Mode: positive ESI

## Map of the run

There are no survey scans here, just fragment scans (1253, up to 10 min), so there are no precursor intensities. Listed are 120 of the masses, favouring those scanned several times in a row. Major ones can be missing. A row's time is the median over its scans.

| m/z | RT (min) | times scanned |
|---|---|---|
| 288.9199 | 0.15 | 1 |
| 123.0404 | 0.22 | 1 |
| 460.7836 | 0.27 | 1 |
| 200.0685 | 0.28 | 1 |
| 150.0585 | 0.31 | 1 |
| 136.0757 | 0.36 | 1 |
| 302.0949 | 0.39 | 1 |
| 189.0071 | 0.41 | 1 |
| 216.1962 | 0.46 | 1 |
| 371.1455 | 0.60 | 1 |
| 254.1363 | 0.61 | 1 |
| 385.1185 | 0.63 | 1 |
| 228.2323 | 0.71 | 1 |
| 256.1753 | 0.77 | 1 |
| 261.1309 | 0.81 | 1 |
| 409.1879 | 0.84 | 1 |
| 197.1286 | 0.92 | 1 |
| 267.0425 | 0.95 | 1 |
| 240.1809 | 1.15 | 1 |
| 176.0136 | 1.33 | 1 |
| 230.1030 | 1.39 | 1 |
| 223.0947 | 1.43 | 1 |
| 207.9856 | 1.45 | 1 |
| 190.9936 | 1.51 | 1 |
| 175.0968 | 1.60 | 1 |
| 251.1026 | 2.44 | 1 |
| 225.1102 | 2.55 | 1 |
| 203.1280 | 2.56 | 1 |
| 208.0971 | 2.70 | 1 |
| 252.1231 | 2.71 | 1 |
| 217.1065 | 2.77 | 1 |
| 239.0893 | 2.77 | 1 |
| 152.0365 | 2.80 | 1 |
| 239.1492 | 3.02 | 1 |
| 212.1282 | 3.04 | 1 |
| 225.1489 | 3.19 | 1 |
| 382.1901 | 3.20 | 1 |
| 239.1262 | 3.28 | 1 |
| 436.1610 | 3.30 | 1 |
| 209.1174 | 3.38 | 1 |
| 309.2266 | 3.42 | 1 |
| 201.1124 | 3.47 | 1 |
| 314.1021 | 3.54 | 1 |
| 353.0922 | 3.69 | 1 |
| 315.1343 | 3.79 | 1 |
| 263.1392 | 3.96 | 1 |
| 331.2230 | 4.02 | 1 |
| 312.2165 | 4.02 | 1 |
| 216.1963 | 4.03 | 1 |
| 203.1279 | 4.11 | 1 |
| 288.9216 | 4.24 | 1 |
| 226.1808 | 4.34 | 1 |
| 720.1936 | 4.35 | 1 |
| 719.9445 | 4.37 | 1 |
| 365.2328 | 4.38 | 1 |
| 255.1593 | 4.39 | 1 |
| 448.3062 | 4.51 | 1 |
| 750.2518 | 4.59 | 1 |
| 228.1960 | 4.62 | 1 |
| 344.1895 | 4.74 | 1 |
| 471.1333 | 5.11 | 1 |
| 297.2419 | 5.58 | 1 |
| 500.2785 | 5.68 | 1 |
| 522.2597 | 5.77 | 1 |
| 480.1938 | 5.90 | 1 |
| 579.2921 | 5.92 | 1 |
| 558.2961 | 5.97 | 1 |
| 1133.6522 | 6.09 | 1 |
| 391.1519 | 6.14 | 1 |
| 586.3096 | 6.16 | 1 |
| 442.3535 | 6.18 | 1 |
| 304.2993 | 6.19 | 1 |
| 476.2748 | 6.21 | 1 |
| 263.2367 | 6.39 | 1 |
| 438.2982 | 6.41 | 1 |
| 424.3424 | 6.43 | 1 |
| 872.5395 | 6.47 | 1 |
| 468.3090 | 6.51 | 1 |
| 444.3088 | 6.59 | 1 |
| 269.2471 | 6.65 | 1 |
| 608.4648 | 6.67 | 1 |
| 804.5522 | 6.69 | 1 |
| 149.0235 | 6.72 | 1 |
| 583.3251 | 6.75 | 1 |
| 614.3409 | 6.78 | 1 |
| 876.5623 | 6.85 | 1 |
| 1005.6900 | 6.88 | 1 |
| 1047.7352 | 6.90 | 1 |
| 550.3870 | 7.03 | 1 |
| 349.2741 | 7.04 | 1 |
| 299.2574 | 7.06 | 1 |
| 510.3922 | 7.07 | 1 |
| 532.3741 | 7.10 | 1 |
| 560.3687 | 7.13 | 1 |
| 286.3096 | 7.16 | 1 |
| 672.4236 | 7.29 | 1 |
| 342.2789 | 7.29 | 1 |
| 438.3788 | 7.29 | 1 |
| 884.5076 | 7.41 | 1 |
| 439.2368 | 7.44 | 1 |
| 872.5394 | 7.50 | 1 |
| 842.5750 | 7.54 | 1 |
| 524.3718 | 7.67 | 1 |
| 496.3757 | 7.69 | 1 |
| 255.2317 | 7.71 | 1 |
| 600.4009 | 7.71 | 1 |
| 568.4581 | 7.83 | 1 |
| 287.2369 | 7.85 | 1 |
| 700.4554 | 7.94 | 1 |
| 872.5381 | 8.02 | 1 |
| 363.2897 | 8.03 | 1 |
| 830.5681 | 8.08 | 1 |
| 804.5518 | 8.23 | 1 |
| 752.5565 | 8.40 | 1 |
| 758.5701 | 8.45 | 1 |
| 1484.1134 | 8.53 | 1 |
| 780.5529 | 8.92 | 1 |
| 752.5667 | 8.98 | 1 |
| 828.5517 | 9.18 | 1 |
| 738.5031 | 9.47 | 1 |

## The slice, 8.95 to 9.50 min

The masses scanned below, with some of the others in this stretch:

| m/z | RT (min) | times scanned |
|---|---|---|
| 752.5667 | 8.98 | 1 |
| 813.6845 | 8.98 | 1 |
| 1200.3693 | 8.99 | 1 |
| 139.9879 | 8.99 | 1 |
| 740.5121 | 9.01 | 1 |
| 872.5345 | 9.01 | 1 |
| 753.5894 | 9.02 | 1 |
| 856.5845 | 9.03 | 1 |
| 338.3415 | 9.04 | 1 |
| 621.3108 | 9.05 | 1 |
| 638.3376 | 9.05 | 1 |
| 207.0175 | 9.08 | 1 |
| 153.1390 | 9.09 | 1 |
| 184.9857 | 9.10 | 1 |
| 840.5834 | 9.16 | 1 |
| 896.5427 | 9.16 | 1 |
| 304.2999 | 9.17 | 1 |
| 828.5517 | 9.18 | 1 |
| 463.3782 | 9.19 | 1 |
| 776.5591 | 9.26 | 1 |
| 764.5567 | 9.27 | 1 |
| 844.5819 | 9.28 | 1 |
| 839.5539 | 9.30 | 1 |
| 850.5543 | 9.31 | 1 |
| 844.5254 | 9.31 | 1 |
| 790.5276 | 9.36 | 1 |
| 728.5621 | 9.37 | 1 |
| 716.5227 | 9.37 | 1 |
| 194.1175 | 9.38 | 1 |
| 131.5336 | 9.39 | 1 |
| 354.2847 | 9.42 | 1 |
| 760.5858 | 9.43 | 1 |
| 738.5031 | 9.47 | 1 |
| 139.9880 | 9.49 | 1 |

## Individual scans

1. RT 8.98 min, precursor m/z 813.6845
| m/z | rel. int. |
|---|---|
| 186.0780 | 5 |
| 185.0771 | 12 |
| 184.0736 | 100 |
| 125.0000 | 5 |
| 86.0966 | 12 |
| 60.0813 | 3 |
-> Lipid: SM 42:2;O2 (C47H93N2O6P, [M+H]+).
Peaks:
  86.0966: C5H12N+
  125.0000: C2H6O4P+
  184.0736: C5H15NO4P+

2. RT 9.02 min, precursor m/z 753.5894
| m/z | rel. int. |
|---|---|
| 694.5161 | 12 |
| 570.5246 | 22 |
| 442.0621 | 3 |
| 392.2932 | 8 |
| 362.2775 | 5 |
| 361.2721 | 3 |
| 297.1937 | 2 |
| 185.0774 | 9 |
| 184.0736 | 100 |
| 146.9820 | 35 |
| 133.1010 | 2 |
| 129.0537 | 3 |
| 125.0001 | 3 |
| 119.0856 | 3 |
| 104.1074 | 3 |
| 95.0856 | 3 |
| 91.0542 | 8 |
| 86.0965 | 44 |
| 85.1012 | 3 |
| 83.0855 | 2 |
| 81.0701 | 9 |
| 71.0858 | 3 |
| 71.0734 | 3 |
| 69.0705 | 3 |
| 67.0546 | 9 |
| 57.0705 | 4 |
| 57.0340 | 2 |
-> The ion is C41H83N2NaO6P+. Confidence 0.91.
Peaks:
  57.0705: C4H9+
  67.0546: C5H7+
  81.0701: C6H9+
  86.0965: C5H12N+
  91.0542: C7H7+
  146.9820: C2H5NaO4P+
  694.5161: C38H74NNaO6P+

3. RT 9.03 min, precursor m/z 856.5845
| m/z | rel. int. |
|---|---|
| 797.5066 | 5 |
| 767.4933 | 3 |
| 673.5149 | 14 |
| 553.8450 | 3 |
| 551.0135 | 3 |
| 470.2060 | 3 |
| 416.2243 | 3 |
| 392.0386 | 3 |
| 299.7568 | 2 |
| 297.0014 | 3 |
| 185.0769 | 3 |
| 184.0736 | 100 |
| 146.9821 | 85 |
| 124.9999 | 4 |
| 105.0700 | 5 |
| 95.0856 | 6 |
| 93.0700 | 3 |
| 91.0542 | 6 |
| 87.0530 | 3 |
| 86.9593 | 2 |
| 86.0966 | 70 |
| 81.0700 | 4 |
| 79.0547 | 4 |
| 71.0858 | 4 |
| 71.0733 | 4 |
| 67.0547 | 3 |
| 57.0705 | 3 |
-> The ion is C48H84NNaO8P+. Confidence 0.92. Likely class: Glycerophospholipids.
Peaks:
  79.0547: C6H7+
  86.0966: C5H12N+
  91.0542: C7H7+
  95.0856: C7H11+
  105.0700: C8H9+
  146.9821: C2H5NaO4P+
  797.5066: C45H75NaO8P+

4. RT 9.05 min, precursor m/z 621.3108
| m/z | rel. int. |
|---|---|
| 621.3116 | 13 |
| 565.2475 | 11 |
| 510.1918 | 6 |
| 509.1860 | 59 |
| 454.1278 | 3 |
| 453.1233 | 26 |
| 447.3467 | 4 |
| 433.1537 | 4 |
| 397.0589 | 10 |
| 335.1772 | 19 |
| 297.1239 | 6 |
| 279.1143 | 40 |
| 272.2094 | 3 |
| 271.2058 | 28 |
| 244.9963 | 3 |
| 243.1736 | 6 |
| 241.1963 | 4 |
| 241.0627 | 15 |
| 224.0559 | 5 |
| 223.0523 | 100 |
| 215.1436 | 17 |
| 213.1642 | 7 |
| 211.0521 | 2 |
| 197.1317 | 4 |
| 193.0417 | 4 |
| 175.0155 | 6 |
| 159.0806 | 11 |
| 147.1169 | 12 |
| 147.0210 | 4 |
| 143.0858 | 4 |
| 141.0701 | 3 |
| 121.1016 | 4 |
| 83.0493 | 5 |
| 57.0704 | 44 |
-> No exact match. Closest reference: Bis (2,4-di-tert-butylphenyl) pentaerythritol diphosphite, CC(C)(C)c1ccc(OP2OCC3(CO2)COP(Oc2ccc(C(C)(C)C)cc2C(C)(C)C)OC3)c(C(C)(C)C)c1 ([M+H]+ 605.3155), shifted by +15.9949 (+O). So [M+H]+ of C33H50O7P2. Treat the relationship as a lead only.
Peaks:
  57.0704: C4H9+
  83.0493: C5H7O+
  121.1016: C9H13+
  141.0701: C11H9+
  143.0858: C11H11+
  147.0210: C5H8O3P+
  147.1169: C11H15+
  159.0806: C11H11O+
  175.0155: C6H8O4P+
  211.0521: C10H12O3P+
  213.1642: C16H21+
  215.1436: C15H19O+
  223.0523: C11H12O3P+
  241.0627: C11H14O4P+
  243.1736: C17H23O+
  271.2058: C19H27O+
  279.1143: C15H20O3P+
  335.1772: C19H28O3P+
  453.1233: C21H27O7P2+
  509.1860: C25H35O7P2+
  621.3116: C33H51O7P2+ (precursor)

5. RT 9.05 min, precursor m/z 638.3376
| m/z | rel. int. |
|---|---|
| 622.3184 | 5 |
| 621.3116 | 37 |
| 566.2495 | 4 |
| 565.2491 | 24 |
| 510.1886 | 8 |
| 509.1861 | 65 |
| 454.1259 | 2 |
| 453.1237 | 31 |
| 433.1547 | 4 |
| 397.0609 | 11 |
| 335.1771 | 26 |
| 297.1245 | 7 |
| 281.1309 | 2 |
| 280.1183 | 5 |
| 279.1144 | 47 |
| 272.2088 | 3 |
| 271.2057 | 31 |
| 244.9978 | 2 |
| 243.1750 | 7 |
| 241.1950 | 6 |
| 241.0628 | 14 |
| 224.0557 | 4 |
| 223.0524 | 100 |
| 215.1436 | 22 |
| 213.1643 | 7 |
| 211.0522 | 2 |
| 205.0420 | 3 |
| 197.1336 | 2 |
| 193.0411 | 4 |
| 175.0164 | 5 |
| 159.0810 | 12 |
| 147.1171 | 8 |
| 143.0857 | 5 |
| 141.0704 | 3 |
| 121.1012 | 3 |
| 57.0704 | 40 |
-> Appears at about the same time as scan 4, and together they fit one molecule, C33H50O7P2, as [M+H]+ there and [M+NH4]+ here. Tentatively CC(C)(C)c1ccc(OP2OCC3(CO2)COP(=O)(Oc2ccc(C(C)(C)C)cc2C(C)(C)C)OC3)c(C(C)(C)C)c1 (C33H50O7P2, [M+NH4]+). Confidence 0.55.
Peaks:
  57.0704: C4H9+
  143.0857: C11H11+
  147.1171: C11H15+
  159.0810: C11H11O+
  175.0164: C6H8O4P+
  213.1643: C16H21+
  215.1436: C15H19O+
  223.0524: C11H12O3P+
  241.0628: C11H14O4P+
  241.1950: C18H25+
  243.1750: C17H23O+
  271.2057: C19H27O+
  279.1144: C15H20O3P+
  297.1245: C15H22O4P+
  335.1771: C19H28O3P+
  397.0609: C17H19O7P2+
  453.1237: C21H27O7P2+
  509.1861: C25H35O7P2+
  565.2491: C29H43O7P2+
  621.3116: C33H51O7P2+
Chance of each structure for C33H50O7P2 [M+NH4]+:
  55% CC(C)(C)c1ccc(OP2OCC3(CO2)COP(=O)(Oc2ccc(C(C)(C)C)cc2C(C)(C)C)OC3)c(C(C)(C)C)c1
  45% none of these

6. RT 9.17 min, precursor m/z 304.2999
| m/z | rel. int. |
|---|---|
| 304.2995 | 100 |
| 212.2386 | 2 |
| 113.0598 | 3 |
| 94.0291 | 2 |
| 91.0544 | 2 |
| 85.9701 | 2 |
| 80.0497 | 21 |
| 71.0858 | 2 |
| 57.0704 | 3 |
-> [M]+ of C21H38N: Cetylpyridinium, CCCCCCCCCCCCCCCC[n+]1ccccc1, or an isomer much like it. Confidence 0.93.
Peaks:
  57.0704: C4H9+
  71.0858: C5H11+
  80.0497: C5H6N+
  91.0544: C7H7+
  212.2386: C14H30N+
  304.2995: C21H38N+ (precursor)
Chance of each structure for C21H38N [M]+:
  47% Cetylpyridinium, CCCCCCCCCCCCCCCC[n+]1ccccc1
  53% none of these

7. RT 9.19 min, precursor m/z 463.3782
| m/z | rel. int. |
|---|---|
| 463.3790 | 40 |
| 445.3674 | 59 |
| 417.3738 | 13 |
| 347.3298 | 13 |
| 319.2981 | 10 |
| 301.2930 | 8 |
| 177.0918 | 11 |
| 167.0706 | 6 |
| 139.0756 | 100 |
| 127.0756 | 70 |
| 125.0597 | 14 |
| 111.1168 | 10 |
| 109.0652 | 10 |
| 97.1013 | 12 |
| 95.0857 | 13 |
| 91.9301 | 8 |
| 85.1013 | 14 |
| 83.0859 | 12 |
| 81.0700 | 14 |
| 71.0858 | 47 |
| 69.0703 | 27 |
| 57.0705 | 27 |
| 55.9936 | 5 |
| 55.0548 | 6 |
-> The ion is C29H51O4+. Confidence 0.98.
Peaks:
  55.0548: C4H7+
  57.0705: C4H9+
  69.0703: C5H9+
  71.0858: C5H11+
  81.0700: C6H9+
  83.0859: C6H11+
  85.1013: C6H13+
  95.0857: C7H11+
  97.1013: C7H13+
  109.0652: C7H9O+
  111.1168: C8H15+
  125.0597: C7H9O2+
  127.0756: C7H11O2+
  139.0756: C8H11O2+
  167.0706: C9H11O3+
  177.0918: C11H13O2+
  347.3298: C24H43O+
  417.3738: C28H49O2+
  445.3674: C29H49O3+
  463.3790: C29H51O4+ (precursor)

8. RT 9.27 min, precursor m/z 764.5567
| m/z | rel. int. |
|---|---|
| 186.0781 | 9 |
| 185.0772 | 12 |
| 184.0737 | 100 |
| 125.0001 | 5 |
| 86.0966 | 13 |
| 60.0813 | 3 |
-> [M+H]+ of PC O-36:6, C44H78NO7P (rule-based lipid annotation). Only the total of carbons and double bonds is known.
Peaks:
  86.0966: C5H12N+
  125.0001: C2H6O4P+
  184.0737: C5H15NO4P+

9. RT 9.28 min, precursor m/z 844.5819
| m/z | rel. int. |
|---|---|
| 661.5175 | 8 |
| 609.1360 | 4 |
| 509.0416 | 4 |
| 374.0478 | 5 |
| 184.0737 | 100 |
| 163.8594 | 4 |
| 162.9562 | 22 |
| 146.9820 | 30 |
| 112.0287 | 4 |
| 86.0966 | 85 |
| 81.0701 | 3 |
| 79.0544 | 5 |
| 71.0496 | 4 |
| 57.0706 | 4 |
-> Best ion formula, uncertain: C47H84NNaO8P+. Another ion of the same compound would help confirm this. Confidence 0.88.
Peaks:
  71.0496: C4H7O+
  79.0544: C6H7+
  86.0966: C5H12N+
  146.9820: C2H5NaO4P+

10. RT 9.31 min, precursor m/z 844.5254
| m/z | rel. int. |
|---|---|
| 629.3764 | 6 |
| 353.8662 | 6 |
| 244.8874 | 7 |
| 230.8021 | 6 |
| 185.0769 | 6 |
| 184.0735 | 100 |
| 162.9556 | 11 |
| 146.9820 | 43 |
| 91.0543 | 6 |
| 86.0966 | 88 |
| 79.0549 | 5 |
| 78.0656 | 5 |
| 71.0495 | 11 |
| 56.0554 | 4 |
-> By mass alone: 91.0543 C7H7+, 86.0966 C5H12N+, 79.0549 C6H7+, 71.0495 C4H7O+. Formula: undetermined. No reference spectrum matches.

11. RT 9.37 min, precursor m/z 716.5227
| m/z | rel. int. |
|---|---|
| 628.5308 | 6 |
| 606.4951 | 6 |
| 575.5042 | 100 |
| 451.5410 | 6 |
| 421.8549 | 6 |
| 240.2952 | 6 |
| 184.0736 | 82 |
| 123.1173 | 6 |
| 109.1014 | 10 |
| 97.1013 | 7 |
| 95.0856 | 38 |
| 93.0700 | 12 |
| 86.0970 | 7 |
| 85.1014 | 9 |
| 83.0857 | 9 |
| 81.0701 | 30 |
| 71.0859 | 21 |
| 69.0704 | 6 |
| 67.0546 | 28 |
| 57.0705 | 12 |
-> The ion is C39H75NO8P+. Confidence 1.00.
Peaks:
  57.0705: C4H9+
  67.0546: C5H7+
  69.0704: C5H9+
  71.0859: C5H11+
  81.0701: C6H9+
  83.0857: C6H11+
  85.1014: C6H13+
  86.0970: C5H12N+
  93.0700: C7H9+
  95.0856: C7H11+
  97.1013: C7H13+
  109.1014: C8H13+
  123.1173: C9H15+
  184.0736: C5H15NO4P+
  575.5042: C37H67O4+

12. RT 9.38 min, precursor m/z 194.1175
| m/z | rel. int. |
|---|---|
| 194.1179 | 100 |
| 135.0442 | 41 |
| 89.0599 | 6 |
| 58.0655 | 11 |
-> Likely formula C11H15NO2 ([M+H]+, ion C11H16NO2+). Confidence 0.94.
Peaks:
  58.0655: C3H8N+
  135.0442: C8H7O2+
  194.1179: C11H16NO2+ (precursor)
Chance of each structure for C11H15NO2 [M+H]+:
  8% 1,3-Benzodioxolylbutanamine, CCC(N)Cc1ccc2c(c1)OCO2
  6% CNC(C)Cc1cccc(C(=O)O)c1 (in silico)
  5% 3-[[ethyl(methyl)amino]methyl]benzoic acid, CCN(C)Cc1cccc(C(=O)O)c1
  81% none of these

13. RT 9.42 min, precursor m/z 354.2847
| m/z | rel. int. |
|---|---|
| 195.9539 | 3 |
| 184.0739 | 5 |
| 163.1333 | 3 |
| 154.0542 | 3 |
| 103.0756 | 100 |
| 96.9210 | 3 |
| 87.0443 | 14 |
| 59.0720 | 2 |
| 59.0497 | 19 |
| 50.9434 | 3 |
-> Likely formula C17H36O6 ([M+NH4]+, ion C17H40NO6+). Confidence 0.92.
Peaks:
  59.0497: C3H7O+
  87.0443: C4H7O2+
  103.0756: C5H11O2+
Chance of each structure for C17H36O6 [M+NH4]+:
  24% CCCCOCCOCCOCOCCOCCOCCCC
  76% none of these

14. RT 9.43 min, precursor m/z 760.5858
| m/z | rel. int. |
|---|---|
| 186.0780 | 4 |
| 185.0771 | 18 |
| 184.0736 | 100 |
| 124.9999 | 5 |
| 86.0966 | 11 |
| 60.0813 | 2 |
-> Lipid: PC 34:1 (C42H82NO8P, [M+H]+).
Peaks:
  86.0966: C5H12N+
  124.9999: C2H6O4P+
  184.0736: C5H15NO4P+

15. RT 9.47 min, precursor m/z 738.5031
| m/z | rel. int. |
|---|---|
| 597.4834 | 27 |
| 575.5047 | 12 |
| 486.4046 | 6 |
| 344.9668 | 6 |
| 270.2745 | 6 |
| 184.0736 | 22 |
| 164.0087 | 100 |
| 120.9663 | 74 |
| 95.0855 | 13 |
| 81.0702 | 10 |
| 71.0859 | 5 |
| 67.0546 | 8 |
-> The ion is C39H74NNaO8P+. Confidence 0.97.
Peaks:
  67.0546: C5H7+
  71.0859: C5H11+
  81.0702: C6H9+
  95.0855: C7H11+
  164.0087: C2H8NNaO4P+
  486.4046: C26H58NNaO3P+
  597.4834: C37H66NaO4+

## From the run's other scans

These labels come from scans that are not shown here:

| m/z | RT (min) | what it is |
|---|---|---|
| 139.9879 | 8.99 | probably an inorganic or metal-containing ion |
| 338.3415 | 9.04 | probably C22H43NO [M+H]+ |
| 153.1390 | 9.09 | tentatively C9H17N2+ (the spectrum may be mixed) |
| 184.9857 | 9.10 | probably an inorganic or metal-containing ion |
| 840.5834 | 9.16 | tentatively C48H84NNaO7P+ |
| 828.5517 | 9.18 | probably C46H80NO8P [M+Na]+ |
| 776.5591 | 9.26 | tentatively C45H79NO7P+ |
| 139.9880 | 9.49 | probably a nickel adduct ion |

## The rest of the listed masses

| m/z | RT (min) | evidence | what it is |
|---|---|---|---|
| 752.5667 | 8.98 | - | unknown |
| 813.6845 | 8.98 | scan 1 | SM 42:2;O2, C47H93N2O6P [M+H]+ |
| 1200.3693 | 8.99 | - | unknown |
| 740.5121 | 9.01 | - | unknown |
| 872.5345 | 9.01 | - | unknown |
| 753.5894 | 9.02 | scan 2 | C41H83N2NaO6P+ |
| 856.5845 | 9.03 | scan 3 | C48H84NNaO8P+ |
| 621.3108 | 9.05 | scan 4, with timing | probably [M+H]+ of the molecule that gives 638.3376 (C33H50O7P2), usually a lab contaminant |
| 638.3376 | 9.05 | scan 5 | tentatively CC(C)(C)c1ccc(OP2OCC3(CO2)COP(=O)(Oc2ccc(C(C)(C)C)cc2C(C)(C)C)OC3)c(C(C)(C)C)c1, C33H50O7P2 [M+NH4]+, usually a lab contaminant |
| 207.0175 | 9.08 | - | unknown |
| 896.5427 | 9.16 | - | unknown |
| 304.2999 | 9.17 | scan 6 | Cetylpyridinium or an isomer, C21H38N [M]+, usually a lab contaminant |
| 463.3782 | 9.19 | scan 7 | C29H51O4+ |
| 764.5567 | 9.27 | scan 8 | PC O-36:6, C44H78NO7P [M+H]+ |
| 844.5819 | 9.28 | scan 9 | tentatively C47H84NNaO8P+ |
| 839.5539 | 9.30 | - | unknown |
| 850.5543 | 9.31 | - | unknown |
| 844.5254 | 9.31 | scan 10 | unknown |
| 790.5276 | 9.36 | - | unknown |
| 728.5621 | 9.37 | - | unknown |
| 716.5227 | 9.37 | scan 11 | C39H75NO8P+ |
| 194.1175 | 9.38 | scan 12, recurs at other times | probably C11H15NO2 [M+H]+ (perhaps background, or a peak's tail) |
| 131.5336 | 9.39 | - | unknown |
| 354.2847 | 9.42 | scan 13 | probably C17H36O6 [M+NH4]+ |
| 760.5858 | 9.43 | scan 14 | PC 34:1, C42H82NO8P [M+H]+ |
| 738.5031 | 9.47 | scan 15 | C39H74NNaO8P+ |

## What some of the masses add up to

- At 9.05 min, 2 masses probably come from one molecule, tentatively CC(C)(C)c1ccc(OP2OCC3(CO2)COP(=O)(Oc2ccc(C(C)(C)C)cc2C(C)(C)C)OC3)c(C(C)(C)C)c1 (C33H50O7P2), usually a lab contaminant: 638.3376 [M+NH4]+ and 621.3108 [M+H]+.